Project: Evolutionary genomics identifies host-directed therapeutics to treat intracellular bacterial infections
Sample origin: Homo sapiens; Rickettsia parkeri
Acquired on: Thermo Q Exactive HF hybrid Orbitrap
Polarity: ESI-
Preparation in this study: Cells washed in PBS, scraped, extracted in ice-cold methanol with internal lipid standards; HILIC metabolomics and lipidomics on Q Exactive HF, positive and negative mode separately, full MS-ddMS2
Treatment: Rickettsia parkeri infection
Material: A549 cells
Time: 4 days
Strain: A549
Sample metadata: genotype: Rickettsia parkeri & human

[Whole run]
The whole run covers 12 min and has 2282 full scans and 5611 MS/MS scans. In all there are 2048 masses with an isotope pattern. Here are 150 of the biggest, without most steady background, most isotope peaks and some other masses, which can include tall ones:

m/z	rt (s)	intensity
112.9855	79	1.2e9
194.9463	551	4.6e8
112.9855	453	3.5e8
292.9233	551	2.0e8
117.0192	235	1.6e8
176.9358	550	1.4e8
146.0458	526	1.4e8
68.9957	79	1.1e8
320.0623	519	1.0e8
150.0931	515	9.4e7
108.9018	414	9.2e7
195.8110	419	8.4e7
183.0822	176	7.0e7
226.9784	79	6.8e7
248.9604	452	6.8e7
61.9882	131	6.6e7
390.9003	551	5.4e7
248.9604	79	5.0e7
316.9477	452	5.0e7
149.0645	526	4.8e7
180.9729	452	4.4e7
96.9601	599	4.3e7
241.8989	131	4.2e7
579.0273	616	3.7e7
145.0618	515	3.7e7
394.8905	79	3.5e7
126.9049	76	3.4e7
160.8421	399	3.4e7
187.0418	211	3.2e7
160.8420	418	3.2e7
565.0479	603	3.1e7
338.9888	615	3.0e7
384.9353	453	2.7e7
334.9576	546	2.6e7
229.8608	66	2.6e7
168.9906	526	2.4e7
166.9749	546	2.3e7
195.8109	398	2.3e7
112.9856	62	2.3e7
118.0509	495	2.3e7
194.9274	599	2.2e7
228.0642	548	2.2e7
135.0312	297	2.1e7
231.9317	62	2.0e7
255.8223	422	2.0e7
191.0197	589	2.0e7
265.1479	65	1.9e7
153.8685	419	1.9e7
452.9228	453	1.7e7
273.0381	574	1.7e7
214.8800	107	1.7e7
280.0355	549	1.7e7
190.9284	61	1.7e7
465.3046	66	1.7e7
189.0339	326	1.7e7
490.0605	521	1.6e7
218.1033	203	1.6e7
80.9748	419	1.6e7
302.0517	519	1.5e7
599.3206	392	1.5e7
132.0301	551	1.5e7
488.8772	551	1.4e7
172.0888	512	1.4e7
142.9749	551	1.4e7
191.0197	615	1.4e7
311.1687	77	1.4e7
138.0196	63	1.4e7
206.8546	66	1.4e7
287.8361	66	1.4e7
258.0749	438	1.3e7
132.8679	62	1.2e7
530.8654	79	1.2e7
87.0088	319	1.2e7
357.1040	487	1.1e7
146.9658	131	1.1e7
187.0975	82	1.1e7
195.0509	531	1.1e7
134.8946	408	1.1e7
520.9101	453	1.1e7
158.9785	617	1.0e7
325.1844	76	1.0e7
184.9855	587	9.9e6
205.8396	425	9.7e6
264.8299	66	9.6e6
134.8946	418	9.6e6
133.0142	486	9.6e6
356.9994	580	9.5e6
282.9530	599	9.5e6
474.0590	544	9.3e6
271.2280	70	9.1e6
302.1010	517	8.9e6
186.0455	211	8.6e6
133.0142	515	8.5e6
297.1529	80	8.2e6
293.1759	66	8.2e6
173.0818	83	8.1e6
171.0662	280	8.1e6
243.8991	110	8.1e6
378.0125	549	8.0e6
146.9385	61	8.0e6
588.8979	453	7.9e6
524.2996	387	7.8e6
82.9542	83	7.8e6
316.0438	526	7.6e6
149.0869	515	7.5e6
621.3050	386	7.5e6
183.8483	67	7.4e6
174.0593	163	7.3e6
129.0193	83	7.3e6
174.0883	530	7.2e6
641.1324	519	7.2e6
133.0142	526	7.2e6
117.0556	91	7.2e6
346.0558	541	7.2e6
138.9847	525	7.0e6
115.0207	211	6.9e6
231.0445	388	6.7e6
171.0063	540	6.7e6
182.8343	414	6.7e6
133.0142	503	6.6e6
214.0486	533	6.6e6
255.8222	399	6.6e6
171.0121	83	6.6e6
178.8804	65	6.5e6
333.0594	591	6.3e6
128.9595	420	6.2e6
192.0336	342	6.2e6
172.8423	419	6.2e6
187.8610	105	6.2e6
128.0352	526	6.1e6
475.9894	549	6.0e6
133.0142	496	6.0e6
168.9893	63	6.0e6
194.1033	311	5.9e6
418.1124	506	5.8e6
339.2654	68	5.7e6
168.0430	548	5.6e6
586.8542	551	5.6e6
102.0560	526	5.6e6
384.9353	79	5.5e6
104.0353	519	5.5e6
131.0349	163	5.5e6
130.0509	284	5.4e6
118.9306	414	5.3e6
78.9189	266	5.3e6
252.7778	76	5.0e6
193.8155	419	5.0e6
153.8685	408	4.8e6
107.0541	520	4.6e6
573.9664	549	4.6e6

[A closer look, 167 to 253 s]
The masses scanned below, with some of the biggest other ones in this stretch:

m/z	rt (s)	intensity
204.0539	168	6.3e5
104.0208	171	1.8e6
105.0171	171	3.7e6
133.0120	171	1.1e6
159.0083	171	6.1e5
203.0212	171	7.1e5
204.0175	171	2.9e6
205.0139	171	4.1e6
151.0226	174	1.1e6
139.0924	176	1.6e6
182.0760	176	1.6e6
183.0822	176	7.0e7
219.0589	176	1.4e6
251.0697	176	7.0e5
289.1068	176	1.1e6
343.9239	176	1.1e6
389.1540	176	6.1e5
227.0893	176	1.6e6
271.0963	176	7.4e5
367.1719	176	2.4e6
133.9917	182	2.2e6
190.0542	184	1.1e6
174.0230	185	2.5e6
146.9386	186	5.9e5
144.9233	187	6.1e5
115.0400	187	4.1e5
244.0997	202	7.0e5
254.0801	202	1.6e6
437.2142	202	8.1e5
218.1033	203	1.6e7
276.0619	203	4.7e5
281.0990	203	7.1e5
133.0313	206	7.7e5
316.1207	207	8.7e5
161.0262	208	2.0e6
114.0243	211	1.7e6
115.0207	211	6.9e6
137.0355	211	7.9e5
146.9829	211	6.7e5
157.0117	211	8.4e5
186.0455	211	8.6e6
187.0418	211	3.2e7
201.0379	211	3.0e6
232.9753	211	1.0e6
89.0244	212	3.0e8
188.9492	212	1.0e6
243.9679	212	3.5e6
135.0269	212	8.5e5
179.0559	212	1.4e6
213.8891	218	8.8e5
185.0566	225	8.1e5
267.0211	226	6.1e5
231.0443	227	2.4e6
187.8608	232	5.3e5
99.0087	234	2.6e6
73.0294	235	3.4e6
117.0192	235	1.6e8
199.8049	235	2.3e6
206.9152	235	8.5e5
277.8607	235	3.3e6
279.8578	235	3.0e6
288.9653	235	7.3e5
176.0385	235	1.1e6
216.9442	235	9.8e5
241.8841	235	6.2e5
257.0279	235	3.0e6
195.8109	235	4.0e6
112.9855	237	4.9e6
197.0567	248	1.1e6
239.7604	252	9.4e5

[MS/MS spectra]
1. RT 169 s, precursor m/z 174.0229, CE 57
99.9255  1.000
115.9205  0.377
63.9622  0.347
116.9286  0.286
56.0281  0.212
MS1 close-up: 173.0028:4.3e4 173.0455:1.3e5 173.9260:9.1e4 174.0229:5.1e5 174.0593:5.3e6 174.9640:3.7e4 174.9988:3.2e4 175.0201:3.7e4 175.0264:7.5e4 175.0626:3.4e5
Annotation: Reads as inorganic or metal-containing ion. Confidence 0.80. The spectrum may be mixed.

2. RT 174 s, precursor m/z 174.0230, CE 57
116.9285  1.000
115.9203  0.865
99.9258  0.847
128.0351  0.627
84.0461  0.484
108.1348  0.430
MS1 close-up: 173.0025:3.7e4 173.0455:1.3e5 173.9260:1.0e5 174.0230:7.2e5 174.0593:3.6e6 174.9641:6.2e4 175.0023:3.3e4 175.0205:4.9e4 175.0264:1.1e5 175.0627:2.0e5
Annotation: Reads as inorganic or metal-containing ion. This scan alone may not settle the call. Confidence 0.78. The spectrum may be mixed.

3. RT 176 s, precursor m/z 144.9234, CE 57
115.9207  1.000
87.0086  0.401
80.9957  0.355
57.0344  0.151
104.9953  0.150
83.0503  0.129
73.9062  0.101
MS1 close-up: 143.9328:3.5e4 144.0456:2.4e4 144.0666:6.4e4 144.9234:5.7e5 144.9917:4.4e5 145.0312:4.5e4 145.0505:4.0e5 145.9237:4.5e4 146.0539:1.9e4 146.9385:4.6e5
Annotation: No annotation. The spectrum may be mixed.

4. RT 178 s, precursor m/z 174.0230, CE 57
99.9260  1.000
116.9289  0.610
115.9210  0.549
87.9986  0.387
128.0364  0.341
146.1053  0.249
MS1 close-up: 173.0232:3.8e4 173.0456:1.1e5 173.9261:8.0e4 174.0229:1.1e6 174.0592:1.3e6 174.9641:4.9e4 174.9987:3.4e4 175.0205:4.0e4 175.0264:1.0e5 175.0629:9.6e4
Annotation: Reads as inorganic or metal-containing ion. Confidence 0.80. The spectrum may be mixed.

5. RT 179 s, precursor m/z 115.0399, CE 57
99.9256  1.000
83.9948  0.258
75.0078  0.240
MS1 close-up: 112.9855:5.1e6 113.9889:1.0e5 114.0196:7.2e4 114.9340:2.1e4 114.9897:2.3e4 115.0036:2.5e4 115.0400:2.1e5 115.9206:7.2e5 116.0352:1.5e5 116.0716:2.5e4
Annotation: Composition C5H7O3-; not identified further. This scan alone may not settle the call. Some main peaks are unassigned, so the spectrum may be mixed.

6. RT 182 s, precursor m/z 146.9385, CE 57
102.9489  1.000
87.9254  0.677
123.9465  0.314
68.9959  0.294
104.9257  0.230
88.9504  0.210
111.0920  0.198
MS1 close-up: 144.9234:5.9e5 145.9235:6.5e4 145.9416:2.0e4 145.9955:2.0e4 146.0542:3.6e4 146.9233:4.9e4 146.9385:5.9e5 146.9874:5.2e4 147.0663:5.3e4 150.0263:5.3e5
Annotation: Reads as iron adduct ion (FeC2H3O4-). Confidence 0.96.

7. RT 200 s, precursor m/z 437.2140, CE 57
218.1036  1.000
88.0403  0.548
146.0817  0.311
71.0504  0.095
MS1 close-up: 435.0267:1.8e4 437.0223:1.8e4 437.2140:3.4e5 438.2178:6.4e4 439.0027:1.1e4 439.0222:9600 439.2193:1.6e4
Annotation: Composition C18H33N2O10-; not identified further. Confidence 1.00. Class: Organooxygen compounds.
Annotated peaks: m/z 71.0504 C4H7O-; m/z 88.0403 C3H6NO2-; m/z 146.0817 C6H12NO3-; m/z 218.1036 C9H16NO5-

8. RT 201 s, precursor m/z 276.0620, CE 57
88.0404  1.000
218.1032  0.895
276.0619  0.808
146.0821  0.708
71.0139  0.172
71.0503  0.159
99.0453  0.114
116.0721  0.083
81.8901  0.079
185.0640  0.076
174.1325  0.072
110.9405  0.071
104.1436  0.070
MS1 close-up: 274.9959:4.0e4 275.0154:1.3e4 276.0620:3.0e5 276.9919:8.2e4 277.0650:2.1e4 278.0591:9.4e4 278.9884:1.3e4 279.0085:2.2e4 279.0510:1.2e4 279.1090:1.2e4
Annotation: Composition C9H16ClNNaO5-; not identified further. Another ion of the same compound would help confirm this. Confidence 0.98.
Annotated peaks: m/z 71.0139 C3H3O2-; m/z 71.0503 C4H7O-; m/z 88.0404 C3H6NO2-; m/z 99.0453 C5H7O2-; m/z 116.0721 C5H10NO2-; m/z 146.0821 C6H12NO3-; m/z 218.1032 C9H16NO5- (loss of ClNa); m/z 276.0619 C9H16ClNNaO5- precursor

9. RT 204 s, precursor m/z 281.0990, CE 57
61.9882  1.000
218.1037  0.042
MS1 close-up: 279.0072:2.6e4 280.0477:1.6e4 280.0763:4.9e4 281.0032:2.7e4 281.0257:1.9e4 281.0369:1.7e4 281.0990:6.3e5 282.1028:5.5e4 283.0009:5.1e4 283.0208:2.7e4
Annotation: Composition C9H17N2O8-; not identified further. Confidence 0.96.

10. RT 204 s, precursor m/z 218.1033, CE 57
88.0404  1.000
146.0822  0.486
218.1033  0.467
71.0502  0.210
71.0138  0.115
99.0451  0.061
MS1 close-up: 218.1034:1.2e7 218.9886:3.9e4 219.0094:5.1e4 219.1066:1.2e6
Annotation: Putatively pantothenic acid (C9H17NO5, [M-H]-): C(CNC(=O)C(O)C(C)(C)CO)C(=O)O. Class: Organooxygen compounds.
Annotated peaks: m/z 71.0138 C3H3O2-; m/z 71.0502 C4H7O- from *C(C)(C)CO; m/z 88.0404 C3H6NO2-; m/z 99.0451 C5H7O2-; m/z 146.0822 C6H12NO3- from *NC(=O)C(O)C(C)(C)CO; m/z 218.1033 C9H16NO5- precursor

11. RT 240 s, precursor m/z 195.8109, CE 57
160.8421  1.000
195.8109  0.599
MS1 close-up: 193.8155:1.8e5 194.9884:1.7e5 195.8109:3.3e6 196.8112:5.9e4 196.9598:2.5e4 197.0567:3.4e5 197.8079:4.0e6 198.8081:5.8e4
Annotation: Reads as inorganic or metal-containing ion. This scan alone may not settle the call. Confidence 0.78.

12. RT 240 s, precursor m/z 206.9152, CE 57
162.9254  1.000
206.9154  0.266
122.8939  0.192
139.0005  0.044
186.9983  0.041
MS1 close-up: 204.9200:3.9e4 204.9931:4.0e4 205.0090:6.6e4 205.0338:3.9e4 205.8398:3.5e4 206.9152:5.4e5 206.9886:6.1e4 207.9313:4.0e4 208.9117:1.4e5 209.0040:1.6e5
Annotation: Reads as inorganic or metal-containing ion. Confidence 0.80.

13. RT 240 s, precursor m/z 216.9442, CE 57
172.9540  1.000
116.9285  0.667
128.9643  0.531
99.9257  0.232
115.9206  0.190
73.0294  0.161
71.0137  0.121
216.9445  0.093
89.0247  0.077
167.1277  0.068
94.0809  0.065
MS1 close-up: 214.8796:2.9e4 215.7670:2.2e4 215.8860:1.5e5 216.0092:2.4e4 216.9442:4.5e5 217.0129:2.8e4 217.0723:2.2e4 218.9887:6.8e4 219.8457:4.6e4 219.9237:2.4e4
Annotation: Reads as inorganic or metal-containing ion. Confidence 0.80.

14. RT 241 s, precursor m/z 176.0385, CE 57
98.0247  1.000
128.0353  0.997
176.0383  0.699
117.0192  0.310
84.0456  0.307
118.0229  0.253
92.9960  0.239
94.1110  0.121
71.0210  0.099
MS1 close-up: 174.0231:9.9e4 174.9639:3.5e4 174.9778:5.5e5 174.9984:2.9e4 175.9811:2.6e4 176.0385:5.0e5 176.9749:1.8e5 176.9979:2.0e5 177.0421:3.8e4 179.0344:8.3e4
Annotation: Likely N-formyl-l-methionine, CSCCC(NC=O)C(=O)O (C6H11NO3S, [M-H]-). Confidence 0.71. Class: Carboxylic acids and derivatives.
Possible structures for C6H11NO3S [M-H]- (probability): N-formyl-l-methionine, CSCCC(NC=O)C(=O)O (71%); other (29%)
Annotated peaks: m/z 84.0456 C4H6NO- (loss of C2H4O2S); m/z 98.0247 C4H4NO2- (loss of C2H6OS); m/z 128.0353 C5H6NO3- (loss of CH4S); m/z 176.0383 C6H10NO3S- precursor

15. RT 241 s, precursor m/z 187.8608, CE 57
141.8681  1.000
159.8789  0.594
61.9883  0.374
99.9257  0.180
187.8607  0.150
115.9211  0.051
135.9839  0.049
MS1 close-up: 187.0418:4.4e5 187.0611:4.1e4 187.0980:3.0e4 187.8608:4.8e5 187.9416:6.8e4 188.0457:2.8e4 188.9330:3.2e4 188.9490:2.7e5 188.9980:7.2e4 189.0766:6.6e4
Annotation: Reads as inorganic or metal-containing ion. Confidence 0.80.

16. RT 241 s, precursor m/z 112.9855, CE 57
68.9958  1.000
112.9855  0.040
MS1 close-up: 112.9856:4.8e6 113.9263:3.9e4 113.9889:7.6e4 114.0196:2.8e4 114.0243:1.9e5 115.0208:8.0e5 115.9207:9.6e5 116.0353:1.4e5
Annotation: Tentative composition C2H2NaO4-. Another ion of the same compound would help confirm this. Confidence 0.78.
Annotated peaks: m/z 68.9958 CH2NaO2- (loss of CO2); m/z 112.9855 C2H2NaO4- precursor

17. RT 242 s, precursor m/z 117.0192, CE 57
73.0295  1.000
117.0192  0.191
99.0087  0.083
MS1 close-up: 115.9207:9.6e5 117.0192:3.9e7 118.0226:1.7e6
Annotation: Likely Succinic acid, O=C(O)CCC(=O)O (C4H6O4, [M-H]-). Confidence 0.73.
Possible structures for C4H6O4 [M-H]- (probability): Succinic acid, O=C(O)CCC(=O)O (73%); other (27%)
Annotated peaks: m/z 73.0295 C3H5O2- (loss of CO2); m/z 99.0087 C4H3O3- (loss of H2O); m/z 117.0192 C4H5O4- precursor

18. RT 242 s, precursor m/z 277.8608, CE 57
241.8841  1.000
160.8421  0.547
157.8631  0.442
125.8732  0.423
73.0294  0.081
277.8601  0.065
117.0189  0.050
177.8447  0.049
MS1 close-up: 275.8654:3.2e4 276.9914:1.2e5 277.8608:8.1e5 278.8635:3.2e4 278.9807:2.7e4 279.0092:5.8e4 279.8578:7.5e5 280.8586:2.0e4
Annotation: Reads as inorganic or metal-containing ion. Confidence 0.80.

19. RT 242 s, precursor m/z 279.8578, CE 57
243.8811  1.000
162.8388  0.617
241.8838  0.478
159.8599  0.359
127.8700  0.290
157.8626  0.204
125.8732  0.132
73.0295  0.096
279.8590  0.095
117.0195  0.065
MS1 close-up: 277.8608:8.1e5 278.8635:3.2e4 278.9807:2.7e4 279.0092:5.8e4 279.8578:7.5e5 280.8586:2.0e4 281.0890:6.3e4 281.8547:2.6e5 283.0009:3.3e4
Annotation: Reads as inorganic or metal-containing ion. Confidence 0.80.

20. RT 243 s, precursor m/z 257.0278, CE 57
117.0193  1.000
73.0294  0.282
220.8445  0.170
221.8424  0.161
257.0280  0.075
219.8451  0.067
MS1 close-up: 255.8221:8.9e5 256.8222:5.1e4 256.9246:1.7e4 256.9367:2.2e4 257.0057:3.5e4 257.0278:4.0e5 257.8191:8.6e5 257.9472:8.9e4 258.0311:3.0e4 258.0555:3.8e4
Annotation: Comes out with scan 17, and the two masses fit one molecule, C4H6O4, as [M-H]- there and [2M+Na-2H]- here. From this scan alone: Reads as inorganic or metal-containing ion. Confidence 0.80.

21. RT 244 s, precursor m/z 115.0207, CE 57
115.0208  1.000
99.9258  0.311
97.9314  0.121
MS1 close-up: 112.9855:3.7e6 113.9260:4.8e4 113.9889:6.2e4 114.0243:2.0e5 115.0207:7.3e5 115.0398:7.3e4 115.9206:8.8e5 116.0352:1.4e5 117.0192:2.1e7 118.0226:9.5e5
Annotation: Reads as inorganic or metal-containing ion. This scan alone may not settle the call. Confidence 0.78.

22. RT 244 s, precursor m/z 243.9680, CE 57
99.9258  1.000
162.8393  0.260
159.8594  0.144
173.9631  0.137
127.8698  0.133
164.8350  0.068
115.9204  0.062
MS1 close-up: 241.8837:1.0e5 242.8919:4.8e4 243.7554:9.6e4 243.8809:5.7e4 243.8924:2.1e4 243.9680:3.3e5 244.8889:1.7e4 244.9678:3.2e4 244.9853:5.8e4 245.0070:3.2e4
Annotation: Reads as inorganic or metal-containing ion. Confidence 0.80.

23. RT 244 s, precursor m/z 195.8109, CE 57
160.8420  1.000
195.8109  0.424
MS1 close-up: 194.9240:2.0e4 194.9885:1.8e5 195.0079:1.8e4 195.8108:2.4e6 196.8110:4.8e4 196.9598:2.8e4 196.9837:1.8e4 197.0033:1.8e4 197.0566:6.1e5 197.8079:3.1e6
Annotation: Reads as inorganic or metal-containing ion. Confidence 0.80.

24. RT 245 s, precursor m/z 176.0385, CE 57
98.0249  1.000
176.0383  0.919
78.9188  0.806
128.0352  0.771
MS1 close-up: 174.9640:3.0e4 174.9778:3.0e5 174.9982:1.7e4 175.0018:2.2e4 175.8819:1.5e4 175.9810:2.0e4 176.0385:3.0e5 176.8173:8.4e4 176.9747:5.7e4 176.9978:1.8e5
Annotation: [M-H]- of C6H11NO3S; best candidate, uncertain: N-formyl-l-methionine, CSCCC(NC=O)C(=O)O. Confidence 0.58. Class: Carboxylic acids and derivatives.
Possible structures for C6H11NO3S [M-H]- (probability): N-formyl-l-methionine, CSCCC(NC=O)C(=O)O (58%); other (42%)
Annotated peaks: m/z 98.0249 C4H4NO2- (loss of C2H6OS); m/z 128.0352 C5H6NO3- (loss of CH4S); m/z 176.0383 C6H10NO3S- precursor

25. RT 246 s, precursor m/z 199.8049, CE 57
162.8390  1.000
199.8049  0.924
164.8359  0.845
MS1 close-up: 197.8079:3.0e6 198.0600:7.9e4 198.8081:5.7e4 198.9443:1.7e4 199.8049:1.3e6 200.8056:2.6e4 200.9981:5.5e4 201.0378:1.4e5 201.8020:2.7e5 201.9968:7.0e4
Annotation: Reads as inorganic or metal-containing ion. This scan alone may not settle the call. Confidence 0.78.

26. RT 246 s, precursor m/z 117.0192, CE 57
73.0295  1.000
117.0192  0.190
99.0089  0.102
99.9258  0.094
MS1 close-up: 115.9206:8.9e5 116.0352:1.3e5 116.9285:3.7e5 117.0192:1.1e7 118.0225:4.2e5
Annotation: Likely Succinic acid, O=C(O)CCC(=O)O (C4H6O4, [M-H]-). Confidence 0.74.
Possible structures for C4H6O4 [M-H]- (probability): Succinic acid, O=C(O)CCC(=O)O (74%); other (26%)
Annotated peaks: m/z 73.0295 C3H5O2- (loss of CO2); m/z 99.0089 C4H3O3- (loss of H2O); m/z 117.0192 C4H5O4- precursor

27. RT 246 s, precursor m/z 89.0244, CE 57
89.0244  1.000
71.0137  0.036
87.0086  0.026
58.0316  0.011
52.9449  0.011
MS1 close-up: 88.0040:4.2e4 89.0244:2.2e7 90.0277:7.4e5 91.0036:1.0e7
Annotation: Likely formula C3H6O3 ([M-H]-, ion C3H5O3-).

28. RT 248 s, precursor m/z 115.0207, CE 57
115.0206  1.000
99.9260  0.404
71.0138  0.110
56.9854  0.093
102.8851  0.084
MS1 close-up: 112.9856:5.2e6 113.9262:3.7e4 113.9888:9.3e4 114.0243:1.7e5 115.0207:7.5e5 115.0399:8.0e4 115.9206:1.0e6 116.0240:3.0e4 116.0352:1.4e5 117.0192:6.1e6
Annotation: Reads as inorganic or metal-containing ion. Confidence 0.65.

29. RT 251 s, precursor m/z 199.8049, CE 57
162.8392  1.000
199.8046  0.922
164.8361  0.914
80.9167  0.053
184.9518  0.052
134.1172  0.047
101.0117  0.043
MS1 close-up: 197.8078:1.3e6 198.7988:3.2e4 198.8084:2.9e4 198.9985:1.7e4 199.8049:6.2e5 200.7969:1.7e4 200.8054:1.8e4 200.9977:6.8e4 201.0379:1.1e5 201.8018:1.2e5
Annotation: Reads as inorganic or metal-containing ion. This scan alone may not settle the call. Confidence 0.78.

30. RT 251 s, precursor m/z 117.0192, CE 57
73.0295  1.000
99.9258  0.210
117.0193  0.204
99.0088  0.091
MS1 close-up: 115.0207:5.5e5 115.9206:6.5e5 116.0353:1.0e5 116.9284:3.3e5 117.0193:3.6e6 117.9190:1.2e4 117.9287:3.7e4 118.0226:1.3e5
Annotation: Likely Succinic acid, O=C(O)CCC(=O)O (C4H6O4, [M-H]-). Confidence 0.75.
Possible structures for C4H6O4 [M-H]- (probability): Succinic acid, O=C(O)CCC(=O)O (75%); other (25%)
Annotated peaks: m/z 73.0295 C3H5O2- (loss of CO2); m/z 99.0088 C4H3O3- (loss of H2O); m/z 117.0193 C4H5O4- precursor

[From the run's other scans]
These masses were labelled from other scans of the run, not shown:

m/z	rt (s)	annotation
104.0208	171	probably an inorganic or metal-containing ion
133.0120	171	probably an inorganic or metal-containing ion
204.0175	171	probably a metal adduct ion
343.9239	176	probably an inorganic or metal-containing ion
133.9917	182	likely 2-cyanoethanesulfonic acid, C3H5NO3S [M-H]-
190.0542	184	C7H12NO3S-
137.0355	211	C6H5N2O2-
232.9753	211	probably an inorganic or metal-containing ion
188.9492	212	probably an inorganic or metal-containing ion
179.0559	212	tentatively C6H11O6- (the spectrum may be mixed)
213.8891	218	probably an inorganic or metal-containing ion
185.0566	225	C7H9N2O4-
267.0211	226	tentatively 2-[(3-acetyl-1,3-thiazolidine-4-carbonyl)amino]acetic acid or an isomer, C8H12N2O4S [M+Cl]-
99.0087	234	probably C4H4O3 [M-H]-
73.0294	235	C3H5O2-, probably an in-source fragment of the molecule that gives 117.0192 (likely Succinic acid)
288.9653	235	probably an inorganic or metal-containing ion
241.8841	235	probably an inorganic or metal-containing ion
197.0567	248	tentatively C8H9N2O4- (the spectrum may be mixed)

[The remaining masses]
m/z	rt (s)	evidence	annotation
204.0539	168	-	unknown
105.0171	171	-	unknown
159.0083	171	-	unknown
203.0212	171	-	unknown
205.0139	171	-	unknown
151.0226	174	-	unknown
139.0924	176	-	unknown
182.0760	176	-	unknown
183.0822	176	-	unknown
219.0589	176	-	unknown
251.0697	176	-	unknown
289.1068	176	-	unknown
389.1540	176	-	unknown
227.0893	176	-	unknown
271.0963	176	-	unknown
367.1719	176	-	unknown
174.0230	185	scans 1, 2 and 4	probably an inorganic or metal-containing ion
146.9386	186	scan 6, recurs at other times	probably an iron adduct ion (perhaps background, or a peak's tail)
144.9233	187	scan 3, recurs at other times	unknown (perhaps background, or a peak's tail)
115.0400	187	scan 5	probably C5H7O3- (the spectrum may be mixed)
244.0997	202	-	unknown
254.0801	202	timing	probably [M+Cl]- of the molecule that gives 218.1033 (putatively pantothenic acid)
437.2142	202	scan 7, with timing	probably [2M-H]- of the molecule that gives 218.1033 (putatively pantothenic acid)
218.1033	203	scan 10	putatively pantothenic acid, C9H17NO5 [M-H]-
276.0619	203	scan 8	probably C9H16ClNNaO5-
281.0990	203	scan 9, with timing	probably [M+NO3]- of the molecule that gives 218.1033 (putatively pantothenic acid)
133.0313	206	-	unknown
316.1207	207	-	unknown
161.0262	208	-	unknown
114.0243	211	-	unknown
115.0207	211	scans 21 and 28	probably an inorganic or metal-containing ion
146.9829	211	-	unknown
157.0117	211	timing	probably [M-H+HCOONa]- of the molecule that gives 89.0244 (C3H6O3)
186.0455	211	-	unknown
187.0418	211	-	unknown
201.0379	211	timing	probably [2M+Na-2H]- of the molecule that gives 89.0244 (C3H6O3)
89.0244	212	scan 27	probably C3H6O3 [M-H]-
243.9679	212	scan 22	probably an inorganic or metal-containing ion
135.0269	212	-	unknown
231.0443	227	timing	probably [M-H]- of the molecule that gives 267.0211 (C8H12N2O4S)
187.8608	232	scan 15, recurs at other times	probably an inorganic or metal-containing ion (perhaps background, or a peak's tail)
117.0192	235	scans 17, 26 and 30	likely Succinic acid, C4H6O4 [M-H]-
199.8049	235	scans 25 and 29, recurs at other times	probably an inorganic or metal-containing ion (perhaps background, or a peak's tail)
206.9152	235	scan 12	probably an inorganic or metal-containing ion
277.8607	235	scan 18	probably an inorganic or metal-containing ion
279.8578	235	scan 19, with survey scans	probably an isotope peak of 277.8607
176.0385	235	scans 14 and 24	likely N-formyl-l-methionine, C6H11NO3S [M-H]-
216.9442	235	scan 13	probably an inorganic or metal-containing ion
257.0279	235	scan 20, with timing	probably [2M+Na-2H]- of the molecule that gives 117.0192 (likely Succinic acid)
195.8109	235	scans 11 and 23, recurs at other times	probably an inorganic or metal-containing ion (perhaps background, or a peak's tail)
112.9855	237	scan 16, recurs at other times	tentatively C2H2NaO4- (perhaps background, or a peak's tail)
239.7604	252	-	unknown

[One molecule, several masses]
- At 203 s, 4 masses probably come from one molecule, putatively pantothenic acid (C9H17NO5): 218.1033 [M-H]-, 254.0801 [M+Cl]-, 281.0990 [M+NO3]- and 437.2142 [2M-H]-.
- At 212 s, 3 masses probably come from one molecule, C3H6O3: 89.0244 [M-H]-, 157.0117 [M-H+HCOONa]- and 201.0379 [2M+Na-2H]-.
- At 226 s, 2 masses probably come from one molecule, tentatively 2-[(3-acetyl-1,3-thiazolidine-4-carbonyl)amino]acetic acid or an isomer (C8H12N2O4S): 267.0211 [M+Cl]- and 231.0443 [M-H]-.
- At 235 s, 3 masses probably come from one molecule, likely Succinic acid (C4H6O4): 117.0192 [M-H]-, 257.0279 [2M+Na-2H]- and 73.0294 fragment.